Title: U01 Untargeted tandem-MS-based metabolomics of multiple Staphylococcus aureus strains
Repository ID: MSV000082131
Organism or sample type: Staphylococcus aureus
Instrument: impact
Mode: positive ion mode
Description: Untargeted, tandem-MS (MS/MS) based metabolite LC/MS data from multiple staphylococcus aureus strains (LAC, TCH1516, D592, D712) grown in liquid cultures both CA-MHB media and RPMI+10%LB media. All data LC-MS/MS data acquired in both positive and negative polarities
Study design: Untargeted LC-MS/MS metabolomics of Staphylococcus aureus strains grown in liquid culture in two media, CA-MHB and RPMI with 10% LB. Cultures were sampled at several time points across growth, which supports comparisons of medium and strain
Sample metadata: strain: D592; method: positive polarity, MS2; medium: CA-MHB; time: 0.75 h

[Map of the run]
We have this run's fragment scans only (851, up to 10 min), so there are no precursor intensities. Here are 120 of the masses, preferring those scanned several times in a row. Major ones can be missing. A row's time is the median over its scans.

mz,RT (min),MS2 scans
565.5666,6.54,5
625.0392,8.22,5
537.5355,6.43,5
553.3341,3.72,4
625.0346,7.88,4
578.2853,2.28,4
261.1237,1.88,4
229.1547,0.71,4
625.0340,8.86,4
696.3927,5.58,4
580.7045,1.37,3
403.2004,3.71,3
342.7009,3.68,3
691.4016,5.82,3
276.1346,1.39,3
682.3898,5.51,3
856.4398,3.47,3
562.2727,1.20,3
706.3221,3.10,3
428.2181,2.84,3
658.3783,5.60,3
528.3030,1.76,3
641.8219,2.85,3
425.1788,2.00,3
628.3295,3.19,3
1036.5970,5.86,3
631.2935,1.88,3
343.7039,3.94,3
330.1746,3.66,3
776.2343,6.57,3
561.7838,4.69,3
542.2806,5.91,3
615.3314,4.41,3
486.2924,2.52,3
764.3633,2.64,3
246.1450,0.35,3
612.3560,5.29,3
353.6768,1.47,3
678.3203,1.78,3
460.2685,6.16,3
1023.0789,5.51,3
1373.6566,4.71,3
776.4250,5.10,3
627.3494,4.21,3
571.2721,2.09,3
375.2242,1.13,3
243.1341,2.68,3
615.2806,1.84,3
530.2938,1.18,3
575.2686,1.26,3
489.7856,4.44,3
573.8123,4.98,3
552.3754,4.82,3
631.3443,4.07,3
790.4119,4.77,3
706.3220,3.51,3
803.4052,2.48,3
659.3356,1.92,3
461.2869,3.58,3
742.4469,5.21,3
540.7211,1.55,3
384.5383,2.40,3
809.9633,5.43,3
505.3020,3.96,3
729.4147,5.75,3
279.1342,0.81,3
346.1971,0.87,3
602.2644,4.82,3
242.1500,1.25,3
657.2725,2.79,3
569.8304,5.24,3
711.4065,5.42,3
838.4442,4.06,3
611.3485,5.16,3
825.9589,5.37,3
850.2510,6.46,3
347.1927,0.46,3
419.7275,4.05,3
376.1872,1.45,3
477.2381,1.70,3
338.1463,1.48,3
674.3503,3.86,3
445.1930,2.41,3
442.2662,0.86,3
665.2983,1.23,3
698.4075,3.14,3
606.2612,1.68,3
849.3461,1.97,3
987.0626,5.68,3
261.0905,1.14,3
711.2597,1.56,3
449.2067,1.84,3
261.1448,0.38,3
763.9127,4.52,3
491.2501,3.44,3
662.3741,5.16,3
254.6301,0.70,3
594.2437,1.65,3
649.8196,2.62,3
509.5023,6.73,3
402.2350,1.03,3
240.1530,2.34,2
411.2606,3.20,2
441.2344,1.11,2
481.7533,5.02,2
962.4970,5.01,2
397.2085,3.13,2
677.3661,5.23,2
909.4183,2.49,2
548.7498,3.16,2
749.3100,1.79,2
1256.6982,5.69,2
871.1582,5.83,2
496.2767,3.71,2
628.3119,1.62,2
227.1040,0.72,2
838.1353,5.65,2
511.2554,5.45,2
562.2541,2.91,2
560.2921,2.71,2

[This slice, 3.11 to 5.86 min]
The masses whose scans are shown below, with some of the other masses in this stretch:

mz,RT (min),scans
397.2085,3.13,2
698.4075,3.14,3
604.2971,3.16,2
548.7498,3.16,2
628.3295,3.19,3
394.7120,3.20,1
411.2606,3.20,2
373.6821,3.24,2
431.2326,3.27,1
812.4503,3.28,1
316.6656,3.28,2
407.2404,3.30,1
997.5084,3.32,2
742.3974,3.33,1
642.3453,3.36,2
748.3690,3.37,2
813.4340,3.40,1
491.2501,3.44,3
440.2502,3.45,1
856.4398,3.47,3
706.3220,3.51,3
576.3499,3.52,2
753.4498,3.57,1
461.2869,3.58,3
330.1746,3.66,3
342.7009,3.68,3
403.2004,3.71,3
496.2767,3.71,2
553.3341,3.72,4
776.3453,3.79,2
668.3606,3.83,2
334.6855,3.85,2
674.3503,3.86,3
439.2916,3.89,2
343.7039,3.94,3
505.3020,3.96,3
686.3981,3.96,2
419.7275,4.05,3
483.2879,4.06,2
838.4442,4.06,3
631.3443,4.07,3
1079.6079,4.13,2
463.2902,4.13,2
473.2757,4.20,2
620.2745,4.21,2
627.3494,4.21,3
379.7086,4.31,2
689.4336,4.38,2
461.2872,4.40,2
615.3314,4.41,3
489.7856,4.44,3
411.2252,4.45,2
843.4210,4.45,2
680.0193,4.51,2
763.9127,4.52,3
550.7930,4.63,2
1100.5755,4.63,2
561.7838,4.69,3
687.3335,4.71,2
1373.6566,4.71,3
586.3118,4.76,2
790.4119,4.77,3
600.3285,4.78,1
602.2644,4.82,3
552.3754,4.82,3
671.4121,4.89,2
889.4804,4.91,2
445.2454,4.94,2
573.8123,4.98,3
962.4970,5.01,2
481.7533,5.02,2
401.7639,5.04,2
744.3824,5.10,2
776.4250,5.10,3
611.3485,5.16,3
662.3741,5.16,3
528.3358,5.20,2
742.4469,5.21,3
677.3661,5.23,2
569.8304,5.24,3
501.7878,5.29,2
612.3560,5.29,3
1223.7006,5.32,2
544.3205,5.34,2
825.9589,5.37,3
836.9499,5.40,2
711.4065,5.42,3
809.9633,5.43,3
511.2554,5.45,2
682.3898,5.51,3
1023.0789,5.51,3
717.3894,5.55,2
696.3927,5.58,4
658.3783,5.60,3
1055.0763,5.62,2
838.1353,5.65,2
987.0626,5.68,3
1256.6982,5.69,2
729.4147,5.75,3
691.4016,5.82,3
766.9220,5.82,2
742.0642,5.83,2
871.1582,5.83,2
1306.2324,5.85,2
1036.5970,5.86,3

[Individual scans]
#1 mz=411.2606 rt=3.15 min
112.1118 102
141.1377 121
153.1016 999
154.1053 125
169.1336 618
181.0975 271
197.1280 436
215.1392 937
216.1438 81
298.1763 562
C20H35N4O5+; most likely C20H34N4O5 as [M+H]+. No structure assigned. Estimated probability 0.87.
Assigned peaks:
  112.1118 = C7H14N+
  141.1377 = C8H17N2+
  153.1016 = C8H13N2O+
  169.1336 = C9H17N2O+
  197.1280 = C10H17N2O2+

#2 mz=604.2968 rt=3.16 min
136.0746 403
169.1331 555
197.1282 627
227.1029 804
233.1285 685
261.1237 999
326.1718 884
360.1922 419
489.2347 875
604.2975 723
Likely beta-casochemotide-1, CC(C)C(NC(=O)C1CCCN1C(=O)C(N)Cc1ccc(O)cc1)C(=O)NC(CCC(=O)O)C(=O)N1CCCC1C(=O)O or a close isomer (C29H41N5O9, [M+H]+). Estimated probability 0.74. Class: Polypeptides.
Assigned peaks:
  136.0746 = C8H10NO+
  169.1331 = C9H17N2O+
  197.1282 = C10H17N2O2+
  233.1285 = C13H17N2O2+
  326.1718 = C20H24NO3+
  604.2975 = C29H42N5O9+ (precursor)

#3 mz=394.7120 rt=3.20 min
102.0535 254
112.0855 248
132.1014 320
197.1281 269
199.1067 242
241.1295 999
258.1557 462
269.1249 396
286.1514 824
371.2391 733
Low-mass fragments fit 102.0535 C4H8NO2+.

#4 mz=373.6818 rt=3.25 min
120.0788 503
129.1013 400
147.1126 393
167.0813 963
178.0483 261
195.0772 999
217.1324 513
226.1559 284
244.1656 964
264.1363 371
Unassigned.

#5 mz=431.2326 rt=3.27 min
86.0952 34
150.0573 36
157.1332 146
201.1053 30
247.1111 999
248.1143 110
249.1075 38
[M+H]+ of C19H34N4O5S; a weak lead is CCC(C)C(NC(=O)C(C)N)C(=O)N1CCCC1C(=O)NC(CCSC)C(=O)O or something close to it. Estimated probability 0.51. Class: Polypeptides.
Assigned peaks:
  157.1332 = C8H17N2O+
  247.1111 = C10H19N2O3S+ (C9H16N2O2 lost)
Ranked candidates for C19H34N4O5S [M+H]+:
  CCC(C)C(NC(=O)C(C)N)C(=O)N1CCCC1C(=O)NC(CCSC)C(=O)O (0.35)
  CSCCC(NC(=O)C1CCCN1C(=O)C(CC(C)C)NC(=O)C(C)N)C(=O)O (0.18)
  something else (0.47)

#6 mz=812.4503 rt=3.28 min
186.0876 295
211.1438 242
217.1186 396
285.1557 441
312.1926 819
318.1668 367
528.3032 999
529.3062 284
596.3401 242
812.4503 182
C36H62N9O12+; most likely C36H61N9O12 as [M+H]+. No structure assigned. Estimated probability 0.80.
Assigned peaks:
  211.1438 = C11H19N2O2+
  217.1186 = C10H13N6+
  812.4503 = C36H62N9O12+ (precursor)

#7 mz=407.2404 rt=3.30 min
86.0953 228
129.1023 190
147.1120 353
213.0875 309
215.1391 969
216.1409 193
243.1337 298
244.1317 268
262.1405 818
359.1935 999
Low-mass fragments fit 129.1023 C6H13N2O+, 86.0953 C5H12N+.

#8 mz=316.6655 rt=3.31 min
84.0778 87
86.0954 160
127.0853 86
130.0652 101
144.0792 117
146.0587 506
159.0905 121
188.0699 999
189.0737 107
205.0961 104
Low-mass fragments fit 86.0954 C5H12N+.

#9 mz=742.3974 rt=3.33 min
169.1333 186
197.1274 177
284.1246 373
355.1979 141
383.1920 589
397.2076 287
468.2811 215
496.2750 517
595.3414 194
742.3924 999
[M+H]+ of C33H55N7O12; a weak lead is CCC(C)C(NC(=O)C(CCC(=O)O)NC(=O)CNC(=O)C1CCCN1C(=O)C(N)C(C)C)C(=O)NC(C(=O)NC(CCC(=O)O)C(=O)O)C(C)C or something close to it. Estimated probability 0.51.
Assigned peaks:
  169.1333 = C9H17N2O+
  197.1274 = C10H17N2O2+
  355.1979 = C21H27N2O3+
  742.3924 = C33H56N7O12+ (precursor)
Ranked candidates for C33H55N7O12 [M+H]+:
  CCC(C)C(NC(=O)C(CCC(=O)O)NC(=O)CNC(=O)C1CCCN1C(=O)C(N)C(C)C)C(=O)NC(C(=O)NC(CCC(=O)O)C(=O)O)C(C)C (0.29)
  something else (0.71)

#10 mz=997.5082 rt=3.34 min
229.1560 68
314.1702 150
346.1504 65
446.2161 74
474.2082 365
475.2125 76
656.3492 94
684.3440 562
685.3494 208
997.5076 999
C46H69N12O13+; most likely C46H68N12O13 as [M+H]+. No structure assigned. Estimated probability 0.71.
Assigned peaks:
  229.1560 = C16H21O+
  997.5076 = C46H69N12O13+ (precursor)
Ranked candidates for C46H68N12O13 [M+H]+:
  CC(C)CC(NC(=O)C1CCCN1C(=O)C(CCC(N)=O)NC(=O)C(Cc1cnc[nH]1)NC(=O)C1CCCN1C(=O)C1CCC(=O)N1)C(=O)N1CCCC1C(=O)N1CCCC1C(=O)NC(C(=O)O)C(C)O (in silico) (0.08)
  CCC(C)C(NC(=O)C1CCCN1C(=O)C(CCC(N)=O)NC(=O)C(Cc1cnc[nH]1)NC(=O)C1CCCN1C(=O)C1CCC(=O)N1)C(=O)N1CCCC1C(=O)N1CCCC1C(=O)NC(C(=O)O)C(C)O (in silico) (0.03)
  something else (0.89)

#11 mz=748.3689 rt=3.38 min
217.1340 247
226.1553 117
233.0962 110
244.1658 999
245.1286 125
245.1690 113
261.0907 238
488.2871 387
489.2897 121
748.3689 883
Likely CSCCC(NC(=O)C(N)CCC(=O)O)C(=O)N1CCCC1C(=O)NC(Cc1ccccc1)C(=O)N1CCCC1C(=O)NC(CCCCN)C(=O)O or a close isomer (C35H53N7O9S, [M+H]+). Estimated probability 0.74. Class: Polypeptides.

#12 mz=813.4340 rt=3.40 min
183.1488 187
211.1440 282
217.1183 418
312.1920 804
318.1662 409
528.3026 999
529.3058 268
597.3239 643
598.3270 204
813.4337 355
C36H61N8O13+; most likely C36H60N8O13 as [M+H]+. No structure assigned. Estimated probability 0.81.
Assigned peaks:
  183.1488 = C10H19N2O+
  211.1440 = C11H19N2O2+
  813.4337 = C36H61N8O13+ (precursor)

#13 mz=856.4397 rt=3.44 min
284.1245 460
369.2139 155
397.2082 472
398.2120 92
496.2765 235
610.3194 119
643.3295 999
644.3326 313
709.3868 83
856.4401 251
C37H62N9O14+; most likely C37H61N9O14 as [M+H]+. No structure assigned. Estimated probability 0.85. Class: Carboxylic acids and derivatives.
Ranked candidates for C37H61N9O14 [M+H]+:
  CCC(C)C(NC(=O)C(CCC(=O)O)NC(=O)CNC(=O)C1CCCN1C(=O)C(NC(=O)C(N)CC(N)=O)C(C)C)C(=O)NC(C(=O)NC(CCC(=O)O)C(=O)O)C(C)C (in silico) (0.07)
  CC(C)CC(NC(=O)C(CCC(=O)O)NC(=O)CNC(=O)C1CCCN1C(=O)C(NC(=O)C(N)CC(N)=O)C(C)C)C(=O)NC(C(=O)NC(CCC(=O)O)C(=O)O)C(C)C (in silico) (0.04)
  something else (0.89)

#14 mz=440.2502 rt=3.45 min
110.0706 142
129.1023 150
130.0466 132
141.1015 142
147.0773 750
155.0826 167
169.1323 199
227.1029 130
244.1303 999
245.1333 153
C20H34N5O6+; most likely C20H33N5O6 as [M+H]+. No structure assigned. A better scan would help confirm this. Estimated probability 0.89.
Assigned peaks:
  110.0706 = C5H8N3+
  129.1023 = C6H13N2O+
  141.1015 = C7H13N2O+
  169.1323 = C9H17N2O+
  244.1303 = C15H18NO2+ (C5H16N4O4 lost)
Ranked candidates for C20H33N5O6 [M+H]+:
  CC(C)C(NC(=O)C1CCCN1)C(=O)N1CCCC1C(=O)NC(CCC(N)=O)C(=O)O (in silico) (0.13)
  something else (0.87)

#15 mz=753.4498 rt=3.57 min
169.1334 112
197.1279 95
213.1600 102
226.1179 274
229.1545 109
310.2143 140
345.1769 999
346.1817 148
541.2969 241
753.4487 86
C35H61N8O10+; most likely C35H60N8O10 as [M+H]+. No structure assigned. Estimated probability 0.80.
Assigned peaks:
  169.1334 = C9H17N2O+
  197.1279 = C10H17N2O2+
  226.1179 = C10H16N3O3+
  229.1545 = C11H21N2O3+
  310.2143 = C21H28NO+
  753.4487 = C35H61N8O10+ (precursor)
Ranked candidates for C35H60N8O10 [M+H]+:
  CC(C)CC(NC(=O)C(N)C(C)C)C(=O)N1CCCC1C(=O)NC(C(=O)N1CCCC1C(=O)NC(CCC(N)=O)C(=O)NC(C(=O)O)C(C)O)C(C)C (in silico) (0.06)
  CCC(C)C(NC(=O)C(N)C(C)C)C(=O)N1CCCC1C(=O)NC(C(=O)N1CCCC1C(=O)NC(CCC(N)=O)C(=O)NC(C(=O)O)C(C)O)C(C)C (in silico) (0.04)
  something else (0.90)

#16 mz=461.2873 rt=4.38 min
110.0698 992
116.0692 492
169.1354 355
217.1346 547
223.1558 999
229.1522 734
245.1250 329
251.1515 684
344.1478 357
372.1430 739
Low-mass fragments fit 116.0692 C5H10NO2+.

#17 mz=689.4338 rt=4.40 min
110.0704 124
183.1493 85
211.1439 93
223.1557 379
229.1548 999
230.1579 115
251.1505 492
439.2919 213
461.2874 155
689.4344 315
[M+H]+ of C34H56N8O7; a weak lead is CC(C)CC(NC(=O)C1CCCN1C(=O)C(CC(C)C)NC(=O)C1CCCN1C(=O)C(CC(C)C)NC(=O)C(N)Cc1cnc[nH]1)C(=O)O or something close to it. Estimated probability 0.51.
Assigned peaks:
  110.0704 = C5H8N3+
  183.1493 = C10H19N2O+
  211.1439 = C11H19N2O2+
  251.1505 = C17H19N2+
  689.4344 = C34H57N8O7+ (precursor)
Ranked candidates for C34H56N8O7 [M+H]+:
  CC(C)CC(NC(=O)C1CCCN1C(=O)C(CC(C)C)NC(=O)C1CCCN1C(=O)C(CC(C)C)NC(=O)C(N)Cc1cnc[nH]1)C(=O)O (0.31)
  CC(C)CC(N)C(=O)NC(Cc1cnc[nH]1)C(=O)NC(CC(C)C)C(=O)N1CCCC1C(=O)NC(CC(C)C)C(=O)N1CCCC1C(=O)O (0.04)
  something else (0.65)

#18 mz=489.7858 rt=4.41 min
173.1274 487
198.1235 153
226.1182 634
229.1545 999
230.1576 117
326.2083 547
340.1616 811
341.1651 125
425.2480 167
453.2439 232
Unassigned.

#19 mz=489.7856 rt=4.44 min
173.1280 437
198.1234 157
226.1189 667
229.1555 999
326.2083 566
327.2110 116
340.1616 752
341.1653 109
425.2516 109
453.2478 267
No annotation.

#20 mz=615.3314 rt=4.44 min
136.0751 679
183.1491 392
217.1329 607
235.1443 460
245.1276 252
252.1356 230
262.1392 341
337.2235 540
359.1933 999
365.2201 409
No confident match or formula.

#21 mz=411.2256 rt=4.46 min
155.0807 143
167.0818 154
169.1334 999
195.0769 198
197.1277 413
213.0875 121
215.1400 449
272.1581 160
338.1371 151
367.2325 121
Mass differences fit CO2 to 367.2325. Low-mass fragments fit 169.1334 C9H17N2O+.

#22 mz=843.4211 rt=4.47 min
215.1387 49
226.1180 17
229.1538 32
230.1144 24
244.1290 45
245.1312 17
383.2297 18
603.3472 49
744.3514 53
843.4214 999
C38H60N8NaO12+; most likely C38H60N8O12 as [M+Na]+. No structure assigned. Another ion of the same compound would help confirm this. Estimated probability 0.87.

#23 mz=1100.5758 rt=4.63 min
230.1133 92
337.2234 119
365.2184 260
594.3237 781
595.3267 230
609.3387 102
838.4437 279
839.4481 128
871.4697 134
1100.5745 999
Ion formula C55H78N11O13+; adduct and structure open. Estimated probability 0.98. Class: Carboxylic acids and derivatives.

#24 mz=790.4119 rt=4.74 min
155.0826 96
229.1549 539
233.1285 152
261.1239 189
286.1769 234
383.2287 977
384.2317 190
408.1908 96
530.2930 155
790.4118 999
Likely CCC(C)C(NC(=O)C1CCCN1C(=O)CNC(=O)C1CCCN1C(=O)C(Cc1ccccc1)NC(=O)C1CCCN1C(=O)C(N)Cc1ccc(O)cc1)C(=O)O or a close isomer (C41H55N7O9, [M+H]+). Estimated probability 0.71.

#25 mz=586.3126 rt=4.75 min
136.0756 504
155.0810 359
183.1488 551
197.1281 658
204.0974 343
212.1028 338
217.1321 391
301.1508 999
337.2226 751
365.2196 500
Low-mass fragments fit 136.0756 C8H10NO+.

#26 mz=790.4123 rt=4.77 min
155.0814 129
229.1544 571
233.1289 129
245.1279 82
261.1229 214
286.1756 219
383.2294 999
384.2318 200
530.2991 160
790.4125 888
Likely CCC(C)C(NC(=O)C1CCCN1C(=O)CNC(=O)C1CCCN1C(=O)C(Cc1ccccc1)NC(=O)C1CCCN1C(=O)C(N)Cc1ccc(O)cc1)C(=O)O or a close isomer (C41H55N7O9, [M+H]+). Estimated probability 0.72.
Assigned peaks:
  155.0814 = C7H11N2O2+
  229.1544 = C11H21N2O3+
  233.1289 = C18H17+
  245.1279 = C14H17N2O2+
  261.1229 = C14H17N2O3+
  383.2294 = C23H31N2O3+
  790.4125 = C41H56N7O9+ (precursor)

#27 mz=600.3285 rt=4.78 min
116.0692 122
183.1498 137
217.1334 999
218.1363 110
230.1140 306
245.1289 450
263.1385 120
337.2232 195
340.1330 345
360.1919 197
Low-mass fragments fit 116.0692 C5H10NO2+.

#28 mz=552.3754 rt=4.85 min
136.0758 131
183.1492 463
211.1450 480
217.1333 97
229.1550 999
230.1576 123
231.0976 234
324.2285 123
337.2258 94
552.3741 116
C28H50N5O6+; most likely C28H49N5O6 as [M+H]+. No structure assigned. Estimated probability 0.90.
Assigned peaks:
  136.0758 = C8H10NO+
  183.1492 = C10H19N2O+
  211.1450 = C16H19+
  217.1333 = C13H17N2O+
  552.3741 = C28H50N5O6+ (precursor)
Ranked candidates for C28H49N5O6 [M+H]+:
  CC(C)CC(N)C(=O)N1CCCC1C(=O)NC(CC(C)C)C(=O)N1CCCC1C(=O)NC(CC(C)C)C(=O)O (0.11)
  CCC(C)C(N)C(=O)N1CCCC1C(=O)NC(C(=O)N1CCCC1C(=O)NC(C(=O)O)C(C)CC)C(C)CC (in silico) (0.04)
  something else (0.85)

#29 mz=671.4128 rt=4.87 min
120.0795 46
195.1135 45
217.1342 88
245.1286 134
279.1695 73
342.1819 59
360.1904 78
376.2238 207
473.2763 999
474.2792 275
[M+H]+ of C35H54N6O7; a weak lead is CC(C)CC(NC(=O)C(Cc1ccccc1)NC(=O)C1CCCN1C(=O)C1CCCN1C(=O)C(NC(=O)C(N)C(C)C)C(C)C)C(=O)O or something close to it. Estimated probability 0.58. Class: Polypeptides.
Assigned peaks:
  120.0795 = C8H10N+
  279.1695 = C15H23N2O3+
  342.1819 = C24H24NO+
  376.2238 = C25H30NO2+

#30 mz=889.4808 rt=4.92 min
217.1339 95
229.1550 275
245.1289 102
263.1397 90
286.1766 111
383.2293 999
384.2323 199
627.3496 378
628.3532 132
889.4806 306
[M+H]+ of C46H64N8O10; a weak lead is CCC(C)C(NC(=O)C1CCCN1C(=O)CNC(=O)C1CCCN1C(=O)C(Cc1ccccc1)NC(=O)C1CCCN1C(=O)C(Cc1ccc(O)cc1)NC(=O)C(N)C(C)C)C(=O)O or something close to it. Estimated probability 0.51. Class: Carboxylic acids and derivatives.
Assigned peaks:
  263.1397 = C19H19O+
  889.4806 = C46H65N8O10+ (precursor)
Ranked candidates for C46H64N8O10 [M+H]+:
  CCC(C)C(NC(=O)C1CCCN1C(=O)CNC(=O)C1CCCN1C(=O)C(Cc1ccccc1)NC(=O)C1CCCN1C(=O)C(Cc1ccc(O)cc1)NC(=O)C(N)C(C)C)C(=O)O (0.38)
  something else (0.62)

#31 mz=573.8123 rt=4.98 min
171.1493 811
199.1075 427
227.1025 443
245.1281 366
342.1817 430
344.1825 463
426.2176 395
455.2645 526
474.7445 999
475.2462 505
Low-mass fragments fit 171.1493 C9H19N2O+.

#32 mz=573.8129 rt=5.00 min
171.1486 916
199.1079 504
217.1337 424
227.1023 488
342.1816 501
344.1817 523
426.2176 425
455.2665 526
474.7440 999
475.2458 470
Not annotated.

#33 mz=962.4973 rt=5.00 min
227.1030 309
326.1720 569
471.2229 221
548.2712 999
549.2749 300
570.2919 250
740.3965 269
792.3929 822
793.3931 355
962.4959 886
C48H68N9O12+; most likely C48H67N9O12 as [M+H]+. No structure assigned. Estimated probability 0.85. Class: Carboxylic acids and derivatives.
Ranked candidates for C48H67N9O12 [M+H]+:
  CC(NC(=O)C(N)C(C)C)C(=O)N1CCCC1C(=O)NC(Cc1ccccc1)C(=O)N1CCCC1C(=O)NC(CCC(=O)O)C(=O)NC(C(=O)NC(Cc1ccccc1)C(=O)NCC(=O)O)C(C)C (in silico) (0.14)
  something else (0.86)

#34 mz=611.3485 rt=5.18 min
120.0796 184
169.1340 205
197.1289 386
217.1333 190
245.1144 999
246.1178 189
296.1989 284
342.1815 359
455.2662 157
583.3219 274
Low-mass fragments fit 120.0796 C8H10N+.

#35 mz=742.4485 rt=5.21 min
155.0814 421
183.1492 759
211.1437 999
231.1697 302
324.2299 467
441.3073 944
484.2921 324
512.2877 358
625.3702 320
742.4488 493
[M+H]+ of C38H59N7O8; a weak lead is CCC(C)C(NC(=O)C(NC(=O)C1CCCN1C(=O)C(Cc1ccccc1)NC(=O)C1CCCN1C(=O)CN)C(C)CC)C(=O)NC(C(=O)O)C(C)C or something close to it. Estimated probability 0.52. Class: Polypeptides.
Assigned peaks:
  155.0814 = C7H11N2O2+
  183.1492 = C10H19N2O+
  211.1437 = C11H19N2O2+
  231.1697 = C11H23N2O3+
  742.4488 = C38H60N7O8+ (precursor)
Ranked candidates for C38H59N7O8 [M+H]+:
  CCC(C)C(NC(=O)C(NC(=O)C1CCCN1C(=O)C(Cc1ccccc1)NC(=O)C1CCCN1C(=O)CN)C(C)CC)C(=O)NC(C(=O)O)C(C)C (0.42)
  CCC(C)C(NC(=O)C1CCCN1C(=O)C(Cc1ccccc1)NC(=O)C1CCCN1C(=O)CN)C(=O)NC(CC(C)C)C(=O)NC(C(=O)O)C(C)C (0.12)
  something else (0.46)

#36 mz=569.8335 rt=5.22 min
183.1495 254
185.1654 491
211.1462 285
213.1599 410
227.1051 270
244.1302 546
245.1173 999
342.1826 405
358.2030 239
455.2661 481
Unassigned.

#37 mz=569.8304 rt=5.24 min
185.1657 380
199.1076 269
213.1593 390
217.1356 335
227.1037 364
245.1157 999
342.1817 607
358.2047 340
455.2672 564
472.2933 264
Unknown.

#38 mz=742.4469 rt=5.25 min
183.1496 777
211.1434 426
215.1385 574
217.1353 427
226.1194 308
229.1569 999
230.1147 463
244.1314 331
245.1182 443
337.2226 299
[M+H]+ of C38H59N7O8; a weak lead is CCC(C)C(NC(=O)C(NC(=O)C1CCCN1C(=O)C(Cc1ccccc1)NC(=O)C1CCCN1C(=O)CN)C(C)CC)C(=O)NC(C(=O)O)C(C)C or something close to it. Estimated probability 0.52. Class: Polypeptides. A better scan would help confirm this.
Assigned peaks:
  211.1434 = C11H19N2O2+
  215.1385 = C10H19N2O3+
  229.1569 = C16H21O+
  244.1314 = C15H18NO2+
Ranked candidates for C38H59N7O8 [M+H]+:
  CCC(C)C(NC(=O)C(NC(=O)C1CCCN1C(=O)C(Cc1ccccc1)NC(=O)C1CCCN1C(=O)CN)C(C)CC)C(=O)NC(C(=O)O)C(C)C (0.34)
  CCC(C)C(NC(=O)C1CCCN1C(=O)C(Cc1ccccc1)NC(=O)C1CCCN1C(=O)CN)C(=O)NC(CC(C)C)C(=O)NC(C(=O)O)C(C)C (0.10)
  something else (0.56)

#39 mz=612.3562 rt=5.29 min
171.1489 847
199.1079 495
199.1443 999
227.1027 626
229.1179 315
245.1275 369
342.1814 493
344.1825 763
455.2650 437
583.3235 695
Low-mass fragments fit 171.1489 C9H19N2O+.

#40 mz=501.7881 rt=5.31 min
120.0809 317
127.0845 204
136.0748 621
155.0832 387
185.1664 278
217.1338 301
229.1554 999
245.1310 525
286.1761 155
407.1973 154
Low-mass fragments fit 120.0809 C8H10N+.

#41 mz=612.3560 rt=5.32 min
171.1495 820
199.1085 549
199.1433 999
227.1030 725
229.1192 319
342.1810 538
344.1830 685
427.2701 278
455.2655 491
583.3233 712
Unknown.

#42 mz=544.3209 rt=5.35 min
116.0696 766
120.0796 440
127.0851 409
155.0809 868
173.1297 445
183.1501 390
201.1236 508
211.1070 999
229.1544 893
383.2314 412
Low-mass fragments fit 120.0796 C8H10N+, 116.0696 C5H10NO2+.

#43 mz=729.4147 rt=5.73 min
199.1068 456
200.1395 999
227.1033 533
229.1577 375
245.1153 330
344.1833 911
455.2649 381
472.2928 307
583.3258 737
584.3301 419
Not annotated.

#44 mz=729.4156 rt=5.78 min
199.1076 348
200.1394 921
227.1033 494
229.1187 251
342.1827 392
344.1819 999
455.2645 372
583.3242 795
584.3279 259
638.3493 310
Mass differences fit C3H9NO2 to 638.3493.

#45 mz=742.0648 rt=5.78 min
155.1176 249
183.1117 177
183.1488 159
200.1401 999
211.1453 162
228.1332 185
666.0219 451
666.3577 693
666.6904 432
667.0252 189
Low-mass fragments fit 155.1176 C8H15N2O+.

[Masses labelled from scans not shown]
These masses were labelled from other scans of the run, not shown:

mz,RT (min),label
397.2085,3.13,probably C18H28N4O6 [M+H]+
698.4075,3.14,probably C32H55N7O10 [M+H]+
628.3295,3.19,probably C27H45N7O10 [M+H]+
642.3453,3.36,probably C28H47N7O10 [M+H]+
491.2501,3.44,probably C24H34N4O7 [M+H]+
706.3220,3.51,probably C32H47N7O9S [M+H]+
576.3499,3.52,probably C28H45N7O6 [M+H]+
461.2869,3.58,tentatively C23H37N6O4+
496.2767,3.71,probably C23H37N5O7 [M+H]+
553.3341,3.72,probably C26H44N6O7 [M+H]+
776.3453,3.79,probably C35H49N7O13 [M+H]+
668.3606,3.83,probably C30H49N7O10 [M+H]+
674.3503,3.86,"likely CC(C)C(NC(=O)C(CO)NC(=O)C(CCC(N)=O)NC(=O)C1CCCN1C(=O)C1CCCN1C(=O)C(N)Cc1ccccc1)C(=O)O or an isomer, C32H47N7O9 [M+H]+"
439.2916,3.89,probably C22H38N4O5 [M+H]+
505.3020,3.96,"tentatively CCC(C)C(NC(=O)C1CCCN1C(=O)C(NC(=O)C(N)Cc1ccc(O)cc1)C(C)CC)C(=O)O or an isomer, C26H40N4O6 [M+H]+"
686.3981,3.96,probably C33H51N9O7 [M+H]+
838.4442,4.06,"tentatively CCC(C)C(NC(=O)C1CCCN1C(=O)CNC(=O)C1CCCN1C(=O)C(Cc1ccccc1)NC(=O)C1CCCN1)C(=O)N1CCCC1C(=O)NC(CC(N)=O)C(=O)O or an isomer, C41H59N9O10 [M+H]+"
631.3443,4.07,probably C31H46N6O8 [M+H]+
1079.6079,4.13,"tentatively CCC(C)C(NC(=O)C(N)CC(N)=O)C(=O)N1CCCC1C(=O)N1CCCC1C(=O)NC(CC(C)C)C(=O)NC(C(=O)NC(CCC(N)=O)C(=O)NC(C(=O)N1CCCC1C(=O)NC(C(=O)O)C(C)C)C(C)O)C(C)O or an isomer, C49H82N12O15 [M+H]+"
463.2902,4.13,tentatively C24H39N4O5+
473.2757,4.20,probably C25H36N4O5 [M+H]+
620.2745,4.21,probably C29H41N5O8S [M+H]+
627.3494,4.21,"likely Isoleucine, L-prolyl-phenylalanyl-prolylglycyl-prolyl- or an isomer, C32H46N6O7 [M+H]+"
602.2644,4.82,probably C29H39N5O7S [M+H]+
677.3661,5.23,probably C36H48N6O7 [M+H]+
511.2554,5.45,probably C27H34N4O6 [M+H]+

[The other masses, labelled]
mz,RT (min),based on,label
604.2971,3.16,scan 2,"likely beta-casochemotide-1 or an isomer, C29H41N5O9 [M+H]+"
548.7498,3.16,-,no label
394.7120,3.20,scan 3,no label
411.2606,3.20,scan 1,probably C20H34N4O5 [M+H]+
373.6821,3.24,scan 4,no label
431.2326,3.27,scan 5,"tentatively CCC(C)C(NC(=O)C(C)N)C(=O)N1CCCC1C(=O)NC(CCSC)C(=O)O or an isomer, C19H34N4O5S [M+H]+"
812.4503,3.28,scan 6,probably C36H61N9O12 [M+H]+
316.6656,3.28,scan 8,no label
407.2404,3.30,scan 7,no label
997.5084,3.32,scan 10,probably C46H68N12O13 [M+H]+
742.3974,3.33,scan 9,"tentatively CCC(C)C(NC(=O)C(CCC(=O)O)NC(=O)CNC(=O)C1CCCN1C(=O)C(N)C(C)C)C(=O)NC(C(=O)NC(CCC(=O)O)C(=O)O)C(C)C or an isomer, C33H55N7O12 [M+H]+"
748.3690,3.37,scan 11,"likely CSCCC(NC(=O)C(N)CCC(=O)O)C(=O)N1CCCC1C(=O)NC(Cc1ccccc1)C(=O)N1CCCC1C(=O)NC(CCCCN)C(=O)O or an isomer, C35H53N7O9S [M+H]+"
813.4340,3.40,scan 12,probably C36H60N8O13 [M+H]+
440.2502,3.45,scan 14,probably C20H33N5O6 [M+H]+
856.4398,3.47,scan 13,probably C37H61N9O14 [M+H]+
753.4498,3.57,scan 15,probably C35H60N8O10 [M+H]+
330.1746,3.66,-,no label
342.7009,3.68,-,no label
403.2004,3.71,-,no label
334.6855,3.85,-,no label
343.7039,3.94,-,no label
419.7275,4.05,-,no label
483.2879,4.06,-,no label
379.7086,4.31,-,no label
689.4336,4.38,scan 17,"tentatively CC(C)CC(NC(=O)C1CCCN1C(=O)C(CC(C)C)NC(=O)C1CCCN1C(=O)C(CC(C)C)NC(=O)C(N)Cc1cnc[nH]1)C(=O)O or an isomer, C34H56N8O7 [M+H]+"
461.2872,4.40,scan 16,no label
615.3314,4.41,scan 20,no label
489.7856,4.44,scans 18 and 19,no label
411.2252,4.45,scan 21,no label
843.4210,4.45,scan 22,probably C38H60N8O12 [M+Na]+
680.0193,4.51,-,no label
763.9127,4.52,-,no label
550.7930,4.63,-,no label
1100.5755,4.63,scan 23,C55H78N11O13+
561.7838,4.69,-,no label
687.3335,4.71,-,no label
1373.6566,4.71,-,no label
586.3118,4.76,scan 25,no label
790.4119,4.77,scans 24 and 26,"likely CCC(C)C(NC(=O)C1CCCN1C(=O)CNC(=O)C1CCCN1C(=O)C(Cc1ccccc1)NC(=O)C1CCCN1C(=O)C(N)Cc1ccc(O)cc1)C(=O)O or an isomer, C41H55N7O9 [M+H]+"
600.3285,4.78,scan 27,no label
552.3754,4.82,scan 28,probably C28H49N5O6 [M+H]+
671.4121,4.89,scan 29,"tentatively CC(C)CC(NC(=O)C(Cc1ccccc1)NC(=O)C1CCCN1C(=O)C1CCCN1C(=O)C(NC(=O)C(N)C(C)C)C(C)C)C(=O)O or an isomer, C35H54N6O7 [M+H]+"
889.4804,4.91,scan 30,"tentatively CCC(C)C(NC(=O)C1CCCN1C(=O)CNC(=O)C1CCCN1C(=O)C(Cc1ccccc1)NC(=O)C1CCCN1C(=O)C(Cc1ccc(O)cc1)NC(=O)C(N)C(C)C)C(=O)O or an isomer, C46H64N8O10 [M+H]+"
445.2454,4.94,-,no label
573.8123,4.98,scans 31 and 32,no label
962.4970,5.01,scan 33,probably C48H67N9O12 [M+H]+
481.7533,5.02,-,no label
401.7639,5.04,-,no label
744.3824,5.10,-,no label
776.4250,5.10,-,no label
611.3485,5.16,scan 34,no label
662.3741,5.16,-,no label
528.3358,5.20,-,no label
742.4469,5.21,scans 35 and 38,"tentatively CCC(C)C(NC(=O)C(NC(=O)C1CCCN1C(=O)C(Cc1ccccc1)NC(=O)C1CCCN1C(=O)CN)C(C)CC)C(=O)NC(C(=O)O)C(C)C or an isomer, C38H59N7O8 [M+H]+"
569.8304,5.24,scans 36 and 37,no label
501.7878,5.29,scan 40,no label
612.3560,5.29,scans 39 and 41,no label
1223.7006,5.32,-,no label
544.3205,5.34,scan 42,no label
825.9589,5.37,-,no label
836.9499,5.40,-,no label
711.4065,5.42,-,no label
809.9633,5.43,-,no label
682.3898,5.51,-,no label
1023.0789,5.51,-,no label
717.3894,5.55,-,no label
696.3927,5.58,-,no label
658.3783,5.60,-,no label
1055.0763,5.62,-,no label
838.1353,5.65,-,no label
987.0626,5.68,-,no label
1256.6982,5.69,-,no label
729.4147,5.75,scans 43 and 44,no label
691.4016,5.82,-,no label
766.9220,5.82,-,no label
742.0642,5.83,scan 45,no label
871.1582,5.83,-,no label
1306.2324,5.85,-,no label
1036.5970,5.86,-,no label